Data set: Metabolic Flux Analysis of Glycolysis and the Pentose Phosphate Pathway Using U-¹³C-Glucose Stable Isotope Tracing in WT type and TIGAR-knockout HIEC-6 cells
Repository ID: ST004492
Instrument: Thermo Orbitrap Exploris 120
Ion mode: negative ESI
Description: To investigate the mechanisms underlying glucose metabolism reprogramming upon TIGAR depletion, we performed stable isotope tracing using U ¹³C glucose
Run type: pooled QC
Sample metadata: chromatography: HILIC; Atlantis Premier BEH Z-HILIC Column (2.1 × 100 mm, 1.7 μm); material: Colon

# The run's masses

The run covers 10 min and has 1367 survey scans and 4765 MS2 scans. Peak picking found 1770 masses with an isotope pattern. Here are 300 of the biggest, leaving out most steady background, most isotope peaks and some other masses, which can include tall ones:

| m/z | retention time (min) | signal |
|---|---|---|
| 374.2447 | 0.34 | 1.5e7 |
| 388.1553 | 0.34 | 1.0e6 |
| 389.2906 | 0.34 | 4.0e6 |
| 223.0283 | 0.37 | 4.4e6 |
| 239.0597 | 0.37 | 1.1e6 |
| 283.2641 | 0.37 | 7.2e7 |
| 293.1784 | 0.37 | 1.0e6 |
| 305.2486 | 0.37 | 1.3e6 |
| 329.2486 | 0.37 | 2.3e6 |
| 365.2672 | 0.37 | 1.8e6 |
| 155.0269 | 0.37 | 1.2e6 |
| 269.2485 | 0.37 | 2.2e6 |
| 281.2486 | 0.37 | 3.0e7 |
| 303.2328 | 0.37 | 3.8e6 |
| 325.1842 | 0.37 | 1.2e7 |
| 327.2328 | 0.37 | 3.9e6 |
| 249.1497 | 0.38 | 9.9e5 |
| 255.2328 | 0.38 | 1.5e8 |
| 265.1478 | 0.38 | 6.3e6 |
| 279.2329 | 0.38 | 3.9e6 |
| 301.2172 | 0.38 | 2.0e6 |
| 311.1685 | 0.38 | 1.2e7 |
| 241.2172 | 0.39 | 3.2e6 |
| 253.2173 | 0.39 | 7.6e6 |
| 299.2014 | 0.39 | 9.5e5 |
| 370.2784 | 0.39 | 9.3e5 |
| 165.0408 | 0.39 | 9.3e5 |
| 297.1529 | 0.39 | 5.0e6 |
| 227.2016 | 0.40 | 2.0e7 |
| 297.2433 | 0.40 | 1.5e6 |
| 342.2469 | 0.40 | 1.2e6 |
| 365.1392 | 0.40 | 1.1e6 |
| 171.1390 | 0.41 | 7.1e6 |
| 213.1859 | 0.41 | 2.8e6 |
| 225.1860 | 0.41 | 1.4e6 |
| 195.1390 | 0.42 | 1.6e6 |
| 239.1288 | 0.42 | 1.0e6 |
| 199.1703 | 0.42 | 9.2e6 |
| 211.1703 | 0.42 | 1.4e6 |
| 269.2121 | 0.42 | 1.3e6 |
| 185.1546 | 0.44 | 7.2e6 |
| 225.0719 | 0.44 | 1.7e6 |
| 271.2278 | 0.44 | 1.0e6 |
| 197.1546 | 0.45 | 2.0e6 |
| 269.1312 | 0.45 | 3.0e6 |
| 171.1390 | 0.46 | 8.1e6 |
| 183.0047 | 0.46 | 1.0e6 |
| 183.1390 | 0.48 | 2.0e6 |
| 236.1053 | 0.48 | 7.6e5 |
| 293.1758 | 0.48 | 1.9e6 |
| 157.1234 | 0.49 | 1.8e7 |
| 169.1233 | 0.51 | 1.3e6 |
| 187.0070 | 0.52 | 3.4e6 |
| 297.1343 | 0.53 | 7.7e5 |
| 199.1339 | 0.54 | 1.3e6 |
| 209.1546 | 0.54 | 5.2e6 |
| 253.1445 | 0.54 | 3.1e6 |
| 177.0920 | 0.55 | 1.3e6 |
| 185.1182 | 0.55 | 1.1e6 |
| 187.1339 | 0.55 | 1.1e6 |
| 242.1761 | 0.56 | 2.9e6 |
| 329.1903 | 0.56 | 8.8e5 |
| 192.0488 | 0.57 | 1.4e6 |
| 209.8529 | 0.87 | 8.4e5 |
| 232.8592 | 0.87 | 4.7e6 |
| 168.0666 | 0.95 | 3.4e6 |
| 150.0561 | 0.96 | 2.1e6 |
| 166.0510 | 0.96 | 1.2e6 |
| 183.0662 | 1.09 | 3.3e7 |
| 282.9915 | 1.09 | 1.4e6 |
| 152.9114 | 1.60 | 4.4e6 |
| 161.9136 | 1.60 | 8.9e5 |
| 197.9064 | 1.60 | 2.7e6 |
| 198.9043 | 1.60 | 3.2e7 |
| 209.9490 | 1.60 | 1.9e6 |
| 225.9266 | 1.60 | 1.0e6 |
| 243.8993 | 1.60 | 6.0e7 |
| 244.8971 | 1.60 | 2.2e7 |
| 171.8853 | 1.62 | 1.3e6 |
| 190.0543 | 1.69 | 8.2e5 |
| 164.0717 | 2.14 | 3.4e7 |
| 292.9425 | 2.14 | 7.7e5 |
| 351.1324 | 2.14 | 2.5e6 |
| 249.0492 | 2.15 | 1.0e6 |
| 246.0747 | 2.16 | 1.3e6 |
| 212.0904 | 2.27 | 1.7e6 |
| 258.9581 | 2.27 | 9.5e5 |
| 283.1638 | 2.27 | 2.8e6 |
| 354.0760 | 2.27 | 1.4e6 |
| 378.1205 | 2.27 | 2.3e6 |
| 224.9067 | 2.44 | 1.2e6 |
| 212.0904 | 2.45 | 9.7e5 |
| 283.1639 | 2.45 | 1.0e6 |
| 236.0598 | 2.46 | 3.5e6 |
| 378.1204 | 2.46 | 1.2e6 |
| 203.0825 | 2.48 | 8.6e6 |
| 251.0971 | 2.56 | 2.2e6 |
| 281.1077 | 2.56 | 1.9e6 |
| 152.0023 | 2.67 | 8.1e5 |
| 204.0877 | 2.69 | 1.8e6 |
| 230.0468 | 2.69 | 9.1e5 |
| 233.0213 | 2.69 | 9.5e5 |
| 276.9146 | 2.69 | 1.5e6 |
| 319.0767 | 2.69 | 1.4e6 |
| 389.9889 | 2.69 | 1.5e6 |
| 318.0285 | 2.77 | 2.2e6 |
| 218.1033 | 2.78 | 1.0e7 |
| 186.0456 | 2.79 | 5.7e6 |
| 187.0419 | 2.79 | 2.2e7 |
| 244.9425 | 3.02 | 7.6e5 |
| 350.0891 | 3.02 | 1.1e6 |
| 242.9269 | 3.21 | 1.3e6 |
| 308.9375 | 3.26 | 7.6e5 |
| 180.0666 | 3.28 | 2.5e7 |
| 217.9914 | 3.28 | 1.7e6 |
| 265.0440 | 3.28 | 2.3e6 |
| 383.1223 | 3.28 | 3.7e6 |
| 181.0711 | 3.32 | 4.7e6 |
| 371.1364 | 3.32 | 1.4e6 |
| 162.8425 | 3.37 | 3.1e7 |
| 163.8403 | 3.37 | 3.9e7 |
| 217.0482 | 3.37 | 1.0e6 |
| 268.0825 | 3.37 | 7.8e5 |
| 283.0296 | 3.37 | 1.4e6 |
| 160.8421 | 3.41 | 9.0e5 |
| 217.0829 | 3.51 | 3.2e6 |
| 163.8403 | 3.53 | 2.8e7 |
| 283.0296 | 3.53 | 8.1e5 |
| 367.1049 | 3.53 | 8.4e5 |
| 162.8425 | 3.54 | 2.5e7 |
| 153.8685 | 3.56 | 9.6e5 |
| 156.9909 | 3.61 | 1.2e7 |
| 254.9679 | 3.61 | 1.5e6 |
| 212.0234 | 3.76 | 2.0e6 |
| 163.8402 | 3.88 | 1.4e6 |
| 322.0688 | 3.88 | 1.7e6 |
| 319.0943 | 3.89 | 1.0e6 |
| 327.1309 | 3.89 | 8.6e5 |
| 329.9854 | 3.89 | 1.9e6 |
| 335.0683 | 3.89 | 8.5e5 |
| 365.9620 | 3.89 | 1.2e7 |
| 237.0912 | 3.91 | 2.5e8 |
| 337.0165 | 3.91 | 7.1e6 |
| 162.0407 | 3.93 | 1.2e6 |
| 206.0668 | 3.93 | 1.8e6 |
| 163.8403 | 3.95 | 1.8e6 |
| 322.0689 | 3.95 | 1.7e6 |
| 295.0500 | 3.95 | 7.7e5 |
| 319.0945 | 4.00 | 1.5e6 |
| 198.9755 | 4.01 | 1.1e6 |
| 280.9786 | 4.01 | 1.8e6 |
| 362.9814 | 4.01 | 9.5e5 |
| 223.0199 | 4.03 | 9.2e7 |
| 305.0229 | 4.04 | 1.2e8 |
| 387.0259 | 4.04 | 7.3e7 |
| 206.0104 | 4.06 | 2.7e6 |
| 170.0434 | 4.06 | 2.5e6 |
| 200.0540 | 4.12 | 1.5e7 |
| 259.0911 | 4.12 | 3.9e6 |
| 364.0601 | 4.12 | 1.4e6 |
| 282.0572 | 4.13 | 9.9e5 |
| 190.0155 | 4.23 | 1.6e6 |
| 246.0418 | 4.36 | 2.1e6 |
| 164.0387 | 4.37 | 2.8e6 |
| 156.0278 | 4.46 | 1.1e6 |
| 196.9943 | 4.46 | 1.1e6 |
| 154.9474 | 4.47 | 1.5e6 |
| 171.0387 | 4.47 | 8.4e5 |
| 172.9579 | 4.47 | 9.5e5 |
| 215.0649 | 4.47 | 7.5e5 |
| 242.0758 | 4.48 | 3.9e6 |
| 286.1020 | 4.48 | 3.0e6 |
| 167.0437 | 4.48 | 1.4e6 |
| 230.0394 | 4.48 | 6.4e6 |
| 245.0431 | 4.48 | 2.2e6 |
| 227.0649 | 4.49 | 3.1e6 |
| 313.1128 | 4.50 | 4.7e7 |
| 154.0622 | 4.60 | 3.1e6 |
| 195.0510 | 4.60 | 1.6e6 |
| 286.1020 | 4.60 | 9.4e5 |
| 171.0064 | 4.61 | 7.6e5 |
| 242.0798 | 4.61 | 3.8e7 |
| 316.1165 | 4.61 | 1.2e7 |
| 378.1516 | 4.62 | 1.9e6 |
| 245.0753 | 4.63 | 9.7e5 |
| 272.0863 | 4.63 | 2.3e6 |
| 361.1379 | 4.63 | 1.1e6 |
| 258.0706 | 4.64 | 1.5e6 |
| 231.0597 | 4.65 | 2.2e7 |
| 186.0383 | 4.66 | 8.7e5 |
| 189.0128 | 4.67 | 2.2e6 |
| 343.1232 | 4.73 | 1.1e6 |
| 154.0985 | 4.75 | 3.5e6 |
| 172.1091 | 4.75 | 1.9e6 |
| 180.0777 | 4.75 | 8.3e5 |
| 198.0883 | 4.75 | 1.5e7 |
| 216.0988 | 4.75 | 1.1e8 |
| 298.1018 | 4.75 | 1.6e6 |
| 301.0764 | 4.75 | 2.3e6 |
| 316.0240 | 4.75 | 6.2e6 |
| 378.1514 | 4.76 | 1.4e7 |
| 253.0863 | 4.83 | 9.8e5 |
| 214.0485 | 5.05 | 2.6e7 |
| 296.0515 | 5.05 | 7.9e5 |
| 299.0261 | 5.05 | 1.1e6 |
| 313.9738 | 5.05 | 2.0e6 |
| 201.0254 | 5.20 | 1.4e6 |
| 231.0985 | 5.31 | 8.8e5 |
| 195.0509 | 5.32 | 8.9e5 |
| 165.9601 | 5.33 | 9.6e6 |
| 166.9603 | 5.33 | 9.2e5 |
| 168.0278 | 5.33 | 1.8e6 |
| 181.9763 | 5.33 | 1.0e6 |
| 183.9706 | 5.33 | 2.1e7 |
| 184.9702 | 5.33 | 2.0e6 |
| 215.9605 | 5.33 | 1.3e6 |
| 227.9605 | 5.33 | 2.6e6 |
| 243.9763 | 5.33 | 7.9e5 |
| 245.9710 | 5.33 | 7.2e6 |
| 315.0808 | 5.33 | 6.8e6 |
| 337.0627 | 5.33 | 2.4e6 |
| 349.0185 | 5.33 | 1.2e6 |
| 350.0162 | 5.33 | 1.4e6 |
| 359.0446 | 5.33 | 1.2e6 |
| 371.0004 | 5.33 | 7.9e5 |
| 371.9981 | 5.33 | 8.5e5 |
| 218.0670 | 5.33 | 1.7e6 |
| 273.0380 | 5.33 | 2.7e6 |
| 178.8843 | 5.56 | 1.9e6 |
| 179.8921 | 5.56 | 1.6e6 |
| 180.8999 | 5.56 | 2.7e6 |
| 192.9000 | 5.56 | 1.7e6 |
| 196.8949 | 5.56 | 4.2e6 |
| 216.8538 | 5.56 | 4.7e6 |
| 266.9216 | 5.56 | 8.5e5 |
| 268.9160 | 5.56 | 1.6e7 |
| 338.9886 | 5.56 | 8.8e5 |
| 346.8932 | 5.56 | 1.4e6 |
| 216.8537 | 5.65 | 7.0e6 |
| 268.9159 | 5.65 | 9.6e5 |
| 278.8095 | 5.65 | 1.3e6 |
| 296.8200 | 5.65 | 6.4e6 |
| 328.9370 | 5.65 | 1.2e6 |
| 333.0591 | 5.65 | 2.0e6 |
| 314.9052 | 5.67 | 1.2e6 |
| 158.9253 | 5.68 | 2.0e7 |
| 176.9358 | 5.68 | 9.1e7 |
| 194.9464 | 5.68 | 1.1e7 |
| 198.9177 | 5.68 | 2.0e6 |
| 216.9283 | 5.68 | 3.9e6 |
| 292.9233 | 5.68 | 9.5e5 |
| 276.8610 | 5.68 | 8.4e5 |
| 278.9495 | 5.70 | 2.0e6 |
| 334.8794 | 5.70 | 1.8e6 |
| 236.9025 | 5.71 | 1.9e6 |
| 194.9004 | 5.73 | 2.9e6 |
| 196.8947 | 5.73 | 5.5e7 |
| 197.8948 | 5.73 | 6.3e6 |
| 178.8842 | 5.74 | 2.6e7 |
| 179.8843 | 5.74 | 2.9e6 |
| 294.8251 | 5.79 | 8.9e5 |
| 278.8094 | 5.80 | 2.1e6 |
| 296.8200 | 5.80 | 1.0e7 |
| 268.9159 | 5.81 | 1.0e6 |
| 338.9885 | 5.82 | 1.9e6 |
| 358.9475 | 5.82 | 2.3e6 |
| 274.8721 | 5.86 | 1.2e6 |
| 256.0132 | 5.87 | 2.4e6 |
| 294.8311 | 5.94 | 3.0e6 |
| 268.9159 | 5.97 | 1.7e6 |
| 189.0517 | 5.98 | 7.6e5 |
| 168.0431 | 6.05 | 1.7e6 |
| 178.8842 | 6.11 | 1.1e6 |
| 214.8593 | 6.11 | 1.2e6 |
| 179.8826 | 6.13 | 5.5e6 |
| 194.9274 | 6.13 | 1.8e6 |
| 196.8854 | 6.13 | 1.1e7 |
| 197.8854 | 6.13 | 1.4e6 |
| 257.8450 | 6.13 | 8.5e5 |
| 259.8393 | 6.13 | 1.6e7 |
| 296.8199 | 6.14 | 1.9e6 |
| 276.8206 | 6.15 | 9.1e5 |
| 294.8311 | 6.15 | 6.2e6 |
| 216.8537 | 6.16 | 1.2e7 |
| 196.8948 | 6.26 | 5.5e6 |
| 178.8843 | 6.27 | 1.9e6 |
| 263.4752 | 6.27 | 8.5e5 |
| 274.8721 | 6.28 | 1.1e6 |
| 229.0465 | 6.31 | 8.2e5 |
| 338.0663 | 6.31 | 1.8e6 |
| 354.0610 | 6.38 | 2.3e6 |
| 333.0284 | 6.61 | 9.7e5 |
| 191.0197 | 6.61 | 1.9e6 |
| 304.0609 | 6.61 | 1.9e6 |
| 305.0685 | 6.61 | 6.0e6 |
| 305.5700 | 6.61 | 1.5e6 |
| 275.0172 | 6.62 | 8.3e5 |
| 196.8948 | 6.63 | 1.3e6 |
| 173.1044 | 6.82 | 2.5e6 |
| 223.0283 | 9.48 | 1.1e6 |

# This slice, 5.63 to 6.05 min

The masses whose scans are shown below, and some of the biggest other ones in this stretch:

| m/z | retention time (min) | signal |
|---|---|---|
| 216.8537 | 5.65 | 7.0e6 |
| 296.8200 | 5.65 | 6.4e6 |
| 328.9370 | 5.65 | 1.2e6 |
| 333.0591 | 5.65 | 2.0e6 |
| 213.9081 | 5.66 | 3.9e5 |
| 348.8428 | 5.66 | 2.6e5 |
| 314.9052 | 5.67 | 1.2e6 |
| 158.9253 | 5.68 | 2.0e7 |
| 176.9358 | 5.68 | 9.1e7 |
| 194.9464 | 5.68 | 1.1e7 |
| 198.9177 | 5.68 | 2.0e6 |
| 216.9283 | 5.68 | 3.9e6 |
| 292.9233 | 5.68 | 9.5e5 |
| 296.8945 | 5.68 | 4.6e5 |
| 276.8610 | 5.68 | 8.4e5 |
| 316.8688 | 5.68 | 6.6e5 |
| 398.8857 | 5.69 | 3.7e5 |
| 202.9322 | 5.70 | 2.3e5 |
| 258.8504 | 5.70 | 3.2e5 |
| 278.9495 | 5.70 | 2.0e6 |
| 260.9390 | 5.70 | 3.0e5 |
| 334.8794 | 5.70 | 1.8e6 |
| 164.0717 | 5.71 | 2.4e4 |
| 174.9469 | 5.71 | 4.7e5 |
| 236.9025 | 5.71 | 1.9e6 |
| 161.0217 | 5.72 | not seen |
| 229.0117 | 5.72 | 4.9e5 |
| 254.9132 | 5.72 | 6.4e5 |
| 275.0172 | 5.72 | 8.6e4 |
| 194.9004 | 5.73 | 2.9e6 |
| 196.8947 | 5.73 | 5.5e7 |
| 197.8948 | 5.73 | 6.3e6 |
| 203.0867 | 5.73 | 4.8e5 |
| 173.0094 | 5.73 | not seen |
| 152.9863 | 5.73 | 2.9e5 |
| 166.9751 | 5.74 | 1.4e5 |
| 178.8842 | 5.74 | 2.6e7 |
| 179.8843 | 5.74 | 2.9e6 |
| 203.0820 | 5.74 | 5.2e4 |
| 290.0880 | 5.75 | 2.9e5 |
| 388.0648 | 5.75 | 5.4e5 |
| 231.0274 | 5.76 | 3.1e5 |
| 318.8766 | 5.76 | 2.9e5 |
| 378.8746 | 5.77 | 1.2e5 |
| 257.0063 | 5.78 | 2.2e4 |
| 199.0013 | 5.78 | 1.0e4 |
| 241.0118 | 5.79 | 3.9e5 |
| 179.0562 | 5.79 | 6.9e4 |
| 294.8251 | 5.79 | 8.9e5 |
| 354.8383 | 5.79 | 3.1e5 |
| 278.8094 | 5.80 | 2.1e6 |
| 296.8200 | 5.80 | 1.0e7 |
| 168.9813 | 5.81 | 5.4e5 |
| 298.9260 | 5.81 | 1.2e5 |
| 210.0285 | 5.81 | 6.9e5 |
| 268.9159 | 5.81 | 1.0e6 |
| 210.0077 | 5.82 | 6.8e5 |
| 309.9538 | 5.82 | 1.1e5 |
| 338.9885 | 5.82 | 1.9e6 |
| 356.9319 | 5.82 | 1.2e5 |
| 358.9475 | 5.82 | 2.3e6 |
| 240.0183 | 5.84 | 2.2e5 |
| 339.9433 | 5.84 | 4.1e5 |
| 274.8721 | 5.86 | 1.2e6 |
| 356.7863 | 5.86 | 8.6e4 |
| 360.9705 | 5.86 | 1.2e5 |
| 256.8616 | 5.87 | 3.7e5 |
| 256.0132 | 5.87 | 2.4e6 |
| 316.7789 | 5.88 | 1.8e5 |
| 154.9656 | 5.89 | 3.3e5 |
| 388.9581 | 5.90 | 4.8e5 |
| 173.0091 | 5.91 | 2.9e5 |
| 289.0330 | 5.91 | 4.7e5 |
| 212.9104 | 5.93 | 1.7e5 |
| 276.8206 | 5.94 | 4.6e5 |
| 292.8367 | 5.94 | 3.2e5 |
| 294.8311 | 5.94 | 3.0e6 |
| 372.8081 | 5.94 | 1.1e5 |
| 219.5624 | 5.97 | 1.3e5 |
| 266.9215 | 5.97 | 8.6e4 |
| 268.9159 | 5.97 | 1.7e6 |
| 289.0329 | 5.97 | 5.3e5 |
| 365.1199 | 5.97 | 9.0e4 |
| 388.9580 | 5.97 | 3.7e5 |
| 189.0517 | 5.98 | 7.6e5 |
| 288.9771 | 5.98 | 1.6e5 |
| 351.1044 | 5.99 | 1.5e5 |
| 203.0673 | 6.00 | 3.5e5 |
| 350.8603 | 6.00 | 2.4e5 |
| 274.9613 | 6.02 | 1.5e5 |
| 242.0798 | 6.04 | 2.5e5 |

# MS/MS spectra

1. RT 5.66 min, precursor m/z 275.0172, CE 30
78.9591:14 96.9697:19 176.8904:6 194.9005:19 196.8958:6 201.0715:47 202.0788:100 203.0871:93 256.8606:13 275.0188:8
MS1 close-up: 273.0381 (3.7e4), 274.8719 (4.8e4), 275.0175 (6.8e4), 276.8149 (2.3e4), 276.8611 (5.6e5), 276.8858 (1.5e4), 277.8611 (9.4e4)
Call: Composition C6H12O10P-; not identified further. Some main peaks are unassigned, so the spectrum may be mixed.

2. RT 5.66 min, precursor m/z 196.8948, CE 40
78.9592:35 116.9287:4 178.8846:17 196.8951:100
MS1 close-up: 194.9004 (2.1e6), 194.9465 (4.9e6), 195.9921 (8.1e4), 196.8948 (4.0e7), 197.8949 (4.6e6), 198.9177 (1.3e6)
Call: Likely inorganic or metal-containing ion.

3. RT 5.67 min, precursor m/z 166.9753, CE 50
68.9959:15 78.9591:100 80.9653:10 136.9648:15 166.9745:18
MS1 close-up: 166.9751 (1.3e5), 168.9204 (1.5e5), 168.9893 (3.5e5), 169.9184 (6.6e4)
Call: Ion C3H4O6P-, likely [M-H]- of C3H5O6P; structure open.
Assigned peaks:
  78.9591 O3P-
  136.9648 C2H2O5P-
  166.9745 C3H4O6P- (precursor)
Ranked candidates for C3H5O6P [M-H]-:
  O=P12OC(CO)C(O)(O1)O2 0.10
  1,3-dioxol-4-yl dihydrogen phosphate, O=P(O)(O)OC1=COCO1 0.04
  O=C1OP(=O)(O)OC1CO (in silico) 0.03
  not listed 0.83

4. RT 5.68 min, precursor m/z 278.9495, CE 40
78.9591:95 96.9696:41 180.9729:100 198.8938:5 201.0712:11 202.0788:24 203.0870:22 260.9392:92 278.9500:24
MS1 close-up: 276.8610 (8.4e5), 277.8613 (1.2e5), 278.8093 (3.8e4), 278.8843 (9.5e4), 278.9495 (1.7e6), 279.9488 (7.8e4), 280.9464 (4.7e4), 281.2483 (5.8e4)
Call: Likely inorganic or metal-containing ion.

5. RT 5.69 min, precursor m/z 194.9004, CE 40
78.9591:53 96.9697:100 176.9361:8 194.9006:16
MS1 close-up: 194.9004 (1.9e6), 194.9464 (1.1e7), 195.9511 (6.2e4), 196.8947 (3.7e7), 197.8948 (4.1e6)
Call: Likely inorganic or metal-containing ion. The spectrum may be mixed.

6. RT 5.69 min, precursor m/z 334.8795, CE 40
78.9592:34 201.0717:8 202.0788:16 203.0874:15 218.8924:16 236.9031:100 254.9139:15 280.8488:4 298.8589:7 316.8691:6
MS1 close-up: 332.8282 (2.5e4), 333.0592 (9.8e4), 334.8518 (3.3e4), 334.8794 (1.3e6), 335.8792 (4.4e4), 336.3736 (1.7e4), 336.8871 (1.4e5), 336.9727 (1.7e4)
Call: Likely inorganic or metal-containing ion.

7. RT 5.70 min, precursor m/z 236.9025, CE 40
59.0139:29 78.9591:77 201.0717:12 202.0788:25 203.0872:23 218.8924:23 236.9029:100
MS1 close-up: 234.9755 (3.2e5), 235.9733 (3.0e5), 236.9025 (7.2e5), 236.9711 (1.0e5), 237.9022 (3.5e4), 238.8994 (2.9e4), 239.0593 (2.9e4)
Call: Likely inorganic or metal-containing ion.

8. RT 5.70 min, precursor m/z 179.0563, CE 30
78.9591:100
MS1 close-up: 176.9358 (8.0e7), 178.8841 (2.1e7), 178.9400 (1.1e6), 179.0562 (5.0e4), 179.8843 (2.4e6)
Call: Ion formula probably C6H11O6-. Some main peaks are unassigned, so the spectrum may be mixed. The spectrum may be mixed.

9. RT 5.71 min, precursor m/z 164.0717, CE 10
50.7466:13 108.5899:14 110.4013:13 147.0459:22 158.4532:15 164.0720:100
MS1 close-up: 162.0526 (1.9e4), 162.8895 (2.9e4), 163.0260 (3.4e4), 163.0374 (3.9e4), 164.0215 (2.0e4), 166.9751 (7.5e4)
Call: Composition C9H10NO2-; not identified further. A better scan would help confirm this.

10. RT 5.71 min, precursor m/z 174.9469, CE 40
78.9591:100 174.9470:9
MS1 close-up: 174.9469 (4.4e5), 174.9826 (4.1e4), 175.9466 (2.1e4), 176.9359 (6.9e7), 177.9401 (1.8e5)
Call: Likely inorganic or metal-containing ion.

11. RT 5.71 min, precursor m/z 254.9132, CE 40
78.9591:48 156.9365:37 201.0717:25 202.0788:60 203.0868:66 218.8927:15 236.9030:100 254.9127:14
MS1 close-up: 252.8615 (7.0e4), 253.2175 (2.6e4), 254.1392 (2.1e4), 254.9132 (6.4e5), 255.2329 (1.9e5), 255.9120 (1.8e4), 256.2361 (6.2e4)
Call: Likely inorganic or metal-containing ion.

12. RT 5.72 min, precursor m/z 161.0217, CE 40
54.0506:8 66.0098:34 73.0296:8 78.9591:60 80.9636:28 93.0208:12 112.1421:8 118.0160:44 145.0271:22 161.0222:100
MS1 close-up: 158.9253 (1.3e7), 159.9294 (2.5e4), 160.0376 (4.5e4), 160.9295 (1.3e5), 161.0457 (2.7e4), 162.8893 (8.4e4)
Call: Mass differences fit HNCO to 118.0160.

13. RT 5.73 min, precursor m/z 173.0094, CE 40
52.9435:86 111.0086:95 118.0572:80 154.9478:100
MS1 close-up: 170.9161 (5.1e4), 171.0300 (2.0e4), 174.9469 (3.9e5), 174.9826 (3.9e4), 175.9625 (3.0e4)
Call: Ion formula probably C6H5O6-. Some main peaks are unassigned, so the spectrum may be mixed.

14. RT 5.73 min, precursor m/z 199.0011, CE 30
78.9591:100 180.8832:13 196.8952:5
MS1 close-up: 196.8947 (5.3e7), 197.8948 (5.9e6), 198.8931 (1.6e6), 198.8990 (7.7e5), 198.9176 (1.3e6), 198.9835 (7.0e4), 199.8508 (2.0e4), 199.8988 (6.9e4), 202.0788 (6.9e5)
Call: Ion C4H8O7P-, likely [M-H]- of C4H9O7P; structure open.
Assigned peaks:
  78.9591 O3P-
Ranked candidates for C4H9O7P [M-H]-:
  Erythrose 4-phosphate, O=CC(O)C(O)COP(=O)(O)O 0.17
  3-hydroxy-2-phosphonooxybutanoic acid, CC(O)C(OP(=O)(O)O)C(=O)O 0.06
  [(3R,4S)-3,4-dihydroxyoxolan-2-yl] dihydrogen phosphate, O=P(O)(O)OC1OCC(O)C1O 0.06
  not listed 0.71

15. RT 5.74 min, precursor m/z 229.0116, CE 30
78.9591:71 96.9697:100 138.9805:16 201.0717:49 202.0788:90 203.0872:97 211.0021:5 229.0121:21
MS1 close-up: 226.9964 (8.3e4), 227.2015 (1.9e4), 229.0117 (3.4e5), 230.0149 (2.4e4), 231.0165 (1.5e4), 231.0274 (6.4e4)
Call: Ion C5H10O8P-, likely [M-H]- of C5H11O8P; structure open. Some main peaks are unassigned, so the spectrum may be mixed.

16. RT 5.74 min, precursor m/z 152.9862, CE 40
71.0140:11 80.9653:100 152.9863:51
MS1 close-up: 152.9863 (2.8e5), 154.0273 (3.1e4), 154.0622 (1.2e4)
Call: Tentatively 3-Sulfopropanoic acid, O=C(O)CCS(=O)(=O)O (C3H6O5S, [M-H]-).
Assigned peaks:
  71.0140 C3H3O2-
  80.9653 HO3S-
  152.9863 C3H5O5S- (precursor)
Ranked candidates for C3H6O5S [M-H]-:
  3-Sulfopropanoic acid, O=C(O)CCS(=O)(=O)O 0.58
  3-hydroxy-2-oxopropane-1-sulfonic acid, O=C(CO)CS(=O)(=O)O 0.05
  not listed 0.37

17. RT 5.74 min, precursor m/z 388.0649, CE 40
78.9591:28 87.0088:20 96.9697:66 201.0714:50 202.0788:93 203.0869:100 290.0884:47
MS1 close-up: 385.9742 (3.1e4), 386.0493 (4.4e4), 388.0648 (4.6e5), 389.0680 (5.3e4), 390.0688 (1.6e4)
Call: Mass differences fit H3PO4 to 290.0884.

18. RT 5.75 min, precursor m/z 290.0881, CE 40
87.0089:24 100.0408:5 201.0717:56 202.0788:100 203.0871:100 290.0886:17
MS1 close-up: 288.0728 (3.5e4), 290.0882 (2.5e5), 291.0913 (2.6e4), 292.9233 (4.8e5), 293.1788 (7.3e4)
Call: Ion formula probably C11H16NO8-. The call may need more than this one scan. Some main peaks are unassigned, so the spectrum may be mixed.

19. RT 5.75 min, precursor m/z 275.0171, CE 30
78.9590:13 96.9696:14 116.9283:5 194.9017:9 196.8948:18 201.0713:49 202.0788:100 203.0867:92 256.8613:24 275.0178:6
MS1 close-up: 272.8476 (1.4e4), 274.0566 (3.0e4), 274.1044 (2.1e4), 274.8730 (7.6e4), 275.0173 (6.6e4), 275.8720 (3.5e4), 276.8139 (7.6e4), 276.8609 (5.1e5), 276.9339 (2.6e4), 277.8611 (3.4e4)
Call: Composition C6H12O10P-; not identified further. Some main peaks are unassigned, so the spectrum may be mixed. The spectrum may be mixed.

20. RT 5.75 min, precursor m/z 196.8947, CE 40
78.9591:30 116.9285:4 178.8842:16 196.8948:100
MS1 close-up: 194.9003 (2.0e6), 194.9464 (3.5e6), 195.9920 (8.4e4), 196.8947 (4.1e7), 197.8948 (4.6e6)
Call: Likely inorganic or metal-containing ion.

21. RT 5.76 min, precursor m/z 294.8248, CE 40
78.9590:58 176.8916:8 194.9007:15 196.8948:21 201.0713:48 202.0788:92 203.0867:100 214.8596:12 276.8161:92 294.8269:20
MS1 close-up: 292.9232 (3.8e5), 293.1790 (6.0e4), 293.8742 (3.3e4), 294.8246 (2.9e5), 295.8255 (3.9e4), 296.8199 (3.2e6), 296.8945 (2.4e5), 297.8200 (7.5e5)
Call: Likely inorganic or metal-containing ion.

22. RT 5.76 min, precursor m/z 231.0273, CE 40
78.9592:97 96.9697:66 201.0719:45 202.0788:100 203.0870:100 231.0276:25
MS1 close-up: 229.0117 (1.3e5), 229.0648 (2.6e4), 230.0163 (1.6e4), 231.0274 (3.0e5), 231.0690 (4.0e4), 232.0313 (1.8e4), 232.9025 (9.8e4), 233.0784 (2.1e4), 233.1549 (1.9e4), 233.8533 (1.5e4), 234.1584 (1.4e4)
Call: Composition C5H12O8P-; not identified further. Some main peaks are unassigned, so the spectrum may be mixed.

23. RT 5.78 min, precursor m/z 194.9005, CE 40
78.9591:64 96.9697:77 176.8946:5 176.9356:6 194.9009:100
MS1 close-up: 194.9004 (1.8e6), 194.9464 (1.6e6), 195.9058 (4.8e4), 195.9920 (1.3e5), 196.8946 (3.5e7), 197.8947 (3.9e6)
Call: Likely inorganic or metal-containing ion. The spectrum may be mixed.

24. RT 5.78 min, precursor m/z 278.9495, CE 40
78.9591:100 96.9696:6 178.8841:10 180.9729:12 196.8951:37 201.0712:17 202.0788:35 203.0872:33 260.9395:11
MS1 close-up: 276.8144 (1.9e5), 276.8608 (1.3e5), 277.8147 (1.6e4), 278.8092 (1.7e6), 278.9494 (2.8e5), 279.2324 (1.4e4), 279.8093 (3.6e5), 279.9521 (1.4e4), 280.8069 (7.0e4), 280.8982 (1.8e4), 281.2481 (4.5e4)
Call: No confident match or formula. The spectrum may be mixed.

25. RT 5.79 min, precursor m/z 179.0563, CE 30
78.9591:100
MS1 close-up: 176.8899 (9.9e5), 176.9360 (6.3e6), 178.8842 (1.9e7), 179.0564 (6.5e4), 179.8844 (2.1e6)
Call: Ion formula probably C6H11O6-. A better scan would help confirm this. Some main peaks are unassigned, so the spectrum may be mixed. The spectrum may be mixed.

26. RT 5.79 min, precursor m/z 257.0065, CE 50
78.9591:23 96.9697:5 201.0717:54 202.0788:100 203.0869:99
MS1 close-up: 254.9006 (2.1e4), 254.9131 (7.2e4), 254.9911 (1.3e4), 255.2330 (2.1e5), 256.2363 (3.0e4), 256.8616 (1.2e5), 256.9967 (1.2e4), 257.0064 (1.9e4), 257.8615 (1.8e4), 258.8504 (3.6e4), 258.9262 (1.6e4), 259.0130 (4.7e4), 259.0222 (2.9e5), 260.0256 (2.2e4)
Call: Ion formula probably C6H10O9P-. Another ion of the same compound would help confirm this. Some main peaks are unassigned, so the spectrum may be mixed. The spectrum may be mixed.

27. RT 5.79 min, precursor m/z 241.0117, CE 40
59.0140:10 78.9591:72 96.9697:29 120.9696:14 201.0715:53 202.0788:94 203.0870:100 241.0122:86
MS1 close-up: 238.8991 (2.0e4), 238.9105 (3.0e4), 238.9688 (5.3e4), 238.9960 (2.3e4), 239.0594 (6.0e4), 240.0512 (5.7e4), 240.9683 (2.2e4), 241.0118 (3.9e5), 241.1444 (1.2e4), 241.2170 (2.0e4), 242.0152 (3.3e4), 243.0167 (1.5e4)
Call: Ion C6H10O8P-, likely [M-H]- of C6H11O8P; structure open. Some main peaks are unassigned, so the spectrum may be mixed.

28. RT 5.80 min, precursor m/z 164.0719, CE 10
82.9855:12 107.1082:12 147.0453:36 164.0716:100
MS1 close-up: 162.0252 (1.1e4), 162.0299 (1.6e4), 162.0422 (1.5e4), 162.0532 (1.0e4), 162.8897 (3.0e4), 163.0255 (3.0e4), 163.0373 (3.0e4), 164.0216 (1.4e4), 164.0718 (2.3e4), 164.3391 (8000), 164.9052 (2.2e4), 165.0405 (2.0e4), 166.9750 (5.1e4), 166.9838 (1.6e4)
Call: Ion C9H10NO2-, likely [M-H]- of C9H11NO2; structure open.
Assigned peaks:
  147.0453 C9H7O2-
  164.0716 C9H10NO2- (precursor)
Ranked candidates for C9H11NO2 [M-H]-:
  Phenylalanine, NC(Cc1ccccc1)C(=O)O 0.11
  not listed 0.89

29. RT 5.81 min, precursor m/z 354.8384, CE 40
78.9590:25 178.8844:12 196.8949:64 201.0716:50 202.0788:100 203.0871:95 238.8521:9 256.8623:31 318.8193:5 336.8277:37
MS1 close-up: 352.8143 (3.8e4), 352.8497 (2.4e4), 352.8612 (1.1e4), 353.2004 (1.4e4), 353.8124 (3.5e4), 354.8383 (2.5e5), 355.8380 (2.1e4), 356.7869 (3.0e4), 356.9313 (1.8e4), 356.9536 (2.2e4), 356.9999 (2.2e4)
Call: Mass differences fit H2O to 336.8277, H3PO4 to 256.8623.

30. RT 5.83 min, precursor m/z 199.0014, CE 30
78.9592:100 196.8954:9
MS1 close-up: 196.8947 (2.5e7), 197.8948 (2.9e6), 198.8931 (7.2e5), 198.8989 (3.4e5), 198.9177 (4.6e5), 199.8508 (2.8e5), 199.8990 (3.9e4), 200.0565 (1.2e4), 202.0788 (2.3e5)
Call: Ion C4H8O7P-, likely [M-H]- of C4H9O7P; structure open. The spectrum may be mixed.
Assigned peaks:
  78.9592 O3P-
Ranked candidates for C4H9O7P [M-H]-:
  Erythrose 4-phosphate, O=CC(O)C(O)COP(=O)(O)O 0.17
  3-hydroxy-2-phosphonooxybutanoic acid, CC(O)C(OP(=O)(O)O)C(=O)O 0.06
  [(3R,4S)-3,4-dihydroxyoxolan-2-yl] dihydrogen phosphate, O=P(O)(O)OC1OCC(O)C1O 0.06
  not listed 0.71

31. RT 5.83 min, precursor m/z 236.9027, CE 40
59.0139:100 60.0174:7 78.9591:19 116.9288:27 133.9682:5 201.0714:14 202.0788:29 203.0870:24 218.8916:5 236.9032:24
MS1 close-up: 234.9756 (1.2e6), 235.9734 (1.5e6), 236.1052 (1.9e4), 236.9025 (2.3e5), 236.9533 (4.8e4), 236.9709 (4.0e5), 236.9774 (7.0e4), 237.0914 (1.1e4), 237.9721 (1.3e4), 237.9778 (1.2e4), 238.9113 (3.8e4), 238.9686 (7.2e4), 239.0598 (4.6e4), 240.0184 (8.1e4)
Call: Likely inorganic or metal-containing ion. A better scan would help confirm this. The spectrum may be mixed.

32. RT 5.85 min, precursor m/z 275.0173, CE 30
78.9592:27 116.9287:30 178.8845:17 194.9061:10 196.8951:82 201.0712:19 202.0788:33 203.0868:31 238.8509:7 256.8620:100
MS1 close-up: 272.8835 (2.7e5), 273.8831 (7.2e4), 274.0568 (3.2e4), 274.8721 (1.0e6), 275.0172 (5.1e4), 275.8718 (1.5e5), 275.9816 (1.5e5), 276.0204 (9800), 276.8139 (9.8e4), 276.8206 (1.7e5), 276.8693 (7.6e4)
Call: Composition C6H12O10P-; not identified further. Some main peaks are unassigned, so the spectrum may be mixed. The spectrum may be mixed.

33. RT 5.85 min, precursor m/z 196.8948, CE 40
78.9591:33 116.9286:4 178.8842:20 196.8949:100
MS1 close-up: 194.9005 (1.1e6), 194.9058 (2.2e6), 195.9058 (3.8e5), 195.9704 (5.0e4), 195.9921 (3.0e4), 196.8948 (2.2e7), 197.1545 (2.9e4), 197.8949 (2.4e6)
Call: Likely inorganic or metal-containing ion.

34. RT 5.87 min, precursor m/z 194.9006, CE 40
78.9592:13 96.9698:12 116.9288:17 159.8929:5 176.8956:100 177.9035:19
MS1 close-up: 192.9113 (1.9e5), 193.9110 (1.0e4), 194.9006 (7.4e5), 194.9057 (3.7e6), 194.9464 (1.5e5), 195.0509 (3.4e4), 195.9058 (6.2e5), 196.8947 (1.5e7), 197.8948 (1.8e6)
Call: Likely inorganic or metal-containing ion. The spectrum may be mixed.

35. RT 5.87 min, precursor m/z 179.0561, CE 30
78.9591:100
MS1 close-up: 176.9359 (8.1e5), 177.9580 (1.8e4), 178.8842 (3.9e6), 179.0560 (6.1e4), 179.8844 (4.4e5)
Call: Ion formula probably C6H11O6-. Some main peaks are unassigned, so the spectrum may be mixed. The spectrum may be mixed.

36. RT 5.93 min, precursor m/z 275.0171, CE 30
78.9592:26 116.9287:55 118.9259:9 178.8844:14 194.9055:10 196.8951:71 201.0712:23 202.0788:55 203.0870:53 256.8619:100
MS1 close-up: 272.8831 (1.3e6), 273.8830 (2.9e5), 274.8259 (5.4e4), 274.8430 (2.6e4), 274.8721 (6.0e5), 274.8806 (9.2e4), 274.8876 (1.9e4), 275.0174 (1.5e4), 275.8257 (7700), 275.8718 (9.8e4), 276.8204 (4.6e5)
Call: Ion C6H12O10P-, likely [M-H]- of C6H13O10P; structure open. Some main peaks are unassigned, so the spectrum may be mixed. The spectrum may be mixed.

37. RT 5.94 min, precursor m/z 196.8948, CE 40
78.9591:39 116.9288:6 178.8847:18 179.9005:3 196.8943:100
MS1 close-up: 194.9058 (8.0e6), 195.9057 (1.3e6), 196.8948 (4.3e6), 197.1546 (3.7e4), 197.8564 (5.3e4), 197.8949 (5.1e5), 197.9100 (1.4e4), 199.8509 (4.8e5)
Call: Likely inorganic or metal-containing ion.

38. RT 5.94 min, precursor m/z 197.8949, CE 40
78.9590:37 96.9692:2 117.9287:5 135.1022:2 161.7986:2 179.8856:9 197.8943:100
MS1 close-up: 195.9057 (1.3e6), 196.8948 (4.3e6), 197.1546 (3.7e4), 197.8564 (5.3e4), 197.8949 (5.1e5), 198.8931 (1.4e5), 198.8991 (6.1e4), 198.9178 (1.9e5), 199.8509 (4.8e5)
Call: Mass differences fit H2O to 179.8856, HPO3 to 117.9287.

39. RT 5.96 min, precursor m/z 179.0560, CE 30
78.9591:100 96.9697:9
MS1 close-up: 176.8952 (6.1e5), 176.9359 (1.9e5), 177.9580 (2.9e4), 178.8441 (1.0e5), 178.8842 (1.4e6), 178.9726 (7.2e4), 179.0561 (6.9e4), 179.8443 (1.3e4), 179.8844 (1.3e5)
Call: Ion formula probably C6H11O6-. Some main peaks are unassigned, so the spectrum may be mixed. The spectrum may be mixed.

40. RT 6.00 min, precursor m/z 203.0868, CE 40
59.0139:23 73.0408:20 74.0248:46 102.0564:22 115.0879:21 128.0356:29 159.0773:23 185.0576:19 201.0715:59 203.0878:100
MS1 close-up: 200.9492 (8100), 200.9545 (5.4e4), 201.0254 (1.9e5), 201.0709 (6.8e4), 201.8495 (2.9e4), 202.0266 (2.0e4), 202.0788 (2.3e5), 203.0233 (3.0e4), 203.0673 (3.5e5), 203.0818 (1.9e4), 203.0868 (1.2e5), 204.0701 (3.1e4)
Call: Not annotated. The spectrum may be mixed.

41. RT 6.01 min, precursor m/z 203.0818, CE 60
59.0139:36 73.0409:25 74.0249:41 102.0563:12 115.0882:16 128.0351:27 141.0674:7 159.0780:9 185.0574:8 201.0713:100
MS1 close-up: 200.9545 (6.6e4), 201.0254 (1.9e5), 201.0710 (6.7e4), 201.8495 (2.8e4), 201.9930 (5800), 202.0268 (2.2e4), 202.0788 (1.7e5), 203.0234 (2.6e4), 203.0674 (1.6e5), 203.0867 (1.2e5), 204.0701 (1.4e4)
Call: Not annotated. The spectrum may be mixed.

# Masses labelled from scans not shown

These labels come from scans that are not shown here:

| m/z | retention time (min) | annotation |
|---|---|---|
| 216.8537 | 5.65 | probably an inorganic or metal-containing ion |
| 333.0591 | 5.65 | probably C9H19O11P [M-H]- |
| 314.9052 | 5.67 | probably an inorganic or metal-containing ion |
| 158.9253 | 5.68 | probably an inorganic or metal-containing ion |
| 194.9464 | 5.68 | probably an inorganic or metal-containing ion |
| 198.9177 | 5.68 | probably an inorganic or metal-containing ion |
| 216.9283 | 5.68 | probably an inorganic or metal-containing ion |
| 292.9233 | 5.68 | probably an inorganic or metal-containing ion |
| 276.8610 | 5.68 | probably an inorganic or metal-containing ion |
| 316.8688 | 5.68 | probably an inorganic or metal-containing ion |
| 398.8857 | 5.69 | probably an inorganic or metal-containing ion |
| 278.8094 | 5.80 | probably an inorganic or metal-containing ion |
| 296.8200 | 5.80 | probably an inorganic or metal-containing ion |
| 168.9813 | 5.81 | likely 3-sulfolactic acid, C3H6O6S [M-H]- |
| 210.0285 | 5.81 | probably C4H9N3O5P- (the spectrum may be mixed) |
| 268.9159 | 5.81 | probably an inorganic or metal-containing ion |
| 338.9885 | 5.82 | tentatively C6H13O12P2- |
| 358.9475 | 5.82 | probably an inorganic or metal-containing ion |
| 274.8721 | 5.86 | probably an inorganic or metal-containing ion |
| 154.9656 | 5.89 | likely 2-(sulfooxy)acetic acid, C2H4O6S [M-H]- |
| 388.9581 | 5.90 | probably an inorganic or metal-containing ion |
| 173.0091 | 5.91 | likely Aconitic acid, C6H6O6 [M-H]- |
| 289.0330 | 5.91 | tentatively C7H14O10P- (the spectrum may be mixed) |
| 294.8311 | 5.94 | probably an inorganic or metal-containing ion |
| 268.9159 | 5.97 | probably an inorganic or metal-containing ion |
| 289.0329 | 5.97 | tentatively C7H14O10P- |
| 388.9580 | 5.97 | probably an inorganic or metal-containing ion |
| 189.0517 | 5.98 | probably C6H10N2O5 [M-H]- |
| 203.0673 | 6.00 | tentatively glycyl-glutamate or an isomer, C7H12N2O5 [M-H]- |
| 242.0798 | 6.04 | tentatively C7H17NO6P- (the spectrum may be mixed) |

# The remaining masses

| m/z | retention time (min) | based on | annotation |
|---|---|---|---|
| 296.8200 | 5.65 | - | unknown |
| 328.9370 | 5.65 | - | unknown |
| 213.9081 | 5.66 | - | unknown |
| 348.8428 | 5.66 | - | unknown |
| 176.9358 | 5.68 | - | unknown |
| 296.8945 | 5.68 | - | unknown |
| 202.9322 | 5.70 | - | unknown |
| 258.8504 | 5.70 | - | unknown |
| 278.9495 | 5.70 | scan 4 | probably an inorganic or metal-containing ion |
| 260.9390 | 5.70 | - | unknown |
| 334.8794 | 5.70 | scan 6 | probably an inorganic or metal-containing ion |
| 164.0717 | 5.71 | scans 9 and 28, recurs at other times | probably C9H11NO2 [M-H]- (perhaps background, or a peak's tail) |
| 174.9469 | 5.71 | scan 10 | probably an inorganic or metal-containing ion |
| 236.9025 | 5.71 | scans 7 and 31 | probably an inorganic or metal-containing ion |
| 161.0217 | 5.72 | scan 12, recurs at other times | unknown (perhaps background, or a peak's tail) |
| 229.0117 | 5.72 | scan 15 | probably C5H11O8P [M-H]- (the spectrum may be mixed) |
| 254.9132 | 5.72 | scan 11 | probably an inorganic or metal-containing ion |
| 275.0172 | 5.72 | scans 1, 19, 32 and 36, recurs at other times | probably C6H13O10P [M-H]- (the spectrum may be mixed) (perhaps background, or a peak's tail) |
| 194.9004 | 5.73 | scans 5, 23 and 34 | probably an inorganic or metal-containing ion |
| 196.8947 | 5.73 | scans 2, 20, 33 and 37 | probably an inorganic or metal-containing ion |
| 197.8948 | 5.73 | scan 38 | unknown |
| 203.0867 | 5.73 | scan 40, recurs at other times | unknown (perhaps background, or a peak's tail) |
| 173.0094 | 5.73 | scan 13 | tentatively C6H5O6- (the spectrum may be mixed) (not in the survey scan, so doubtful) |
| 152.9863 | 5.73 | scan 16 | tentatively 3-Sulfopropanoic acid, C3H6O5S [M-H]- |
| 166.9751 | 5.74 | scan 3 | probably C3H5O6P [M-H]- |
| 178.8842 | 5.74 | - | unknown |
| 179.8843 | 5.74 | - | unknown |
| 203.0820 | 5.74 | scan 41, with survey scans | probably an isotope peak of 202.0788 |
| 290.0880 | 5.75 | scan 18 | tentatively C11H16NO8- (the spectrum may be mixed) |
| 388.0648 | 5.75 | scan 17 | unknown |
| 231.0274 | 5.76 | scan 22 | probably C5H12O8P- (the spectrum may be mixed) |
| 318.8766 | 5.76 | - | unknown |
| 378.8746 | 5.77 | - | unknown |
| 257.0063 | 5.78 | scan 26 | tentatively C6H10O9P- (the spectrum may be mixed) |
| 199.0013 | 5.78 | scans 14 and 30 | probably C4H9O7P [M-H]- |
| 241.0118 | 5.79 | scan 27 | probably C6H11O8P [M-H]- (the spectrum may be mixed) |
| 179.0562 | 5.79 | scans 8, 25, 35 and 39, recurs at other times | tentatively C6H11O6- (the spectrum may be mixed) (perhaps background, or a peak's tail) |
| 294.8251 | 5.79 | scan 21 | probably an inorganic or metal-containing ion |
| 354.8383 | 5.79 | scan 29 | unknown |
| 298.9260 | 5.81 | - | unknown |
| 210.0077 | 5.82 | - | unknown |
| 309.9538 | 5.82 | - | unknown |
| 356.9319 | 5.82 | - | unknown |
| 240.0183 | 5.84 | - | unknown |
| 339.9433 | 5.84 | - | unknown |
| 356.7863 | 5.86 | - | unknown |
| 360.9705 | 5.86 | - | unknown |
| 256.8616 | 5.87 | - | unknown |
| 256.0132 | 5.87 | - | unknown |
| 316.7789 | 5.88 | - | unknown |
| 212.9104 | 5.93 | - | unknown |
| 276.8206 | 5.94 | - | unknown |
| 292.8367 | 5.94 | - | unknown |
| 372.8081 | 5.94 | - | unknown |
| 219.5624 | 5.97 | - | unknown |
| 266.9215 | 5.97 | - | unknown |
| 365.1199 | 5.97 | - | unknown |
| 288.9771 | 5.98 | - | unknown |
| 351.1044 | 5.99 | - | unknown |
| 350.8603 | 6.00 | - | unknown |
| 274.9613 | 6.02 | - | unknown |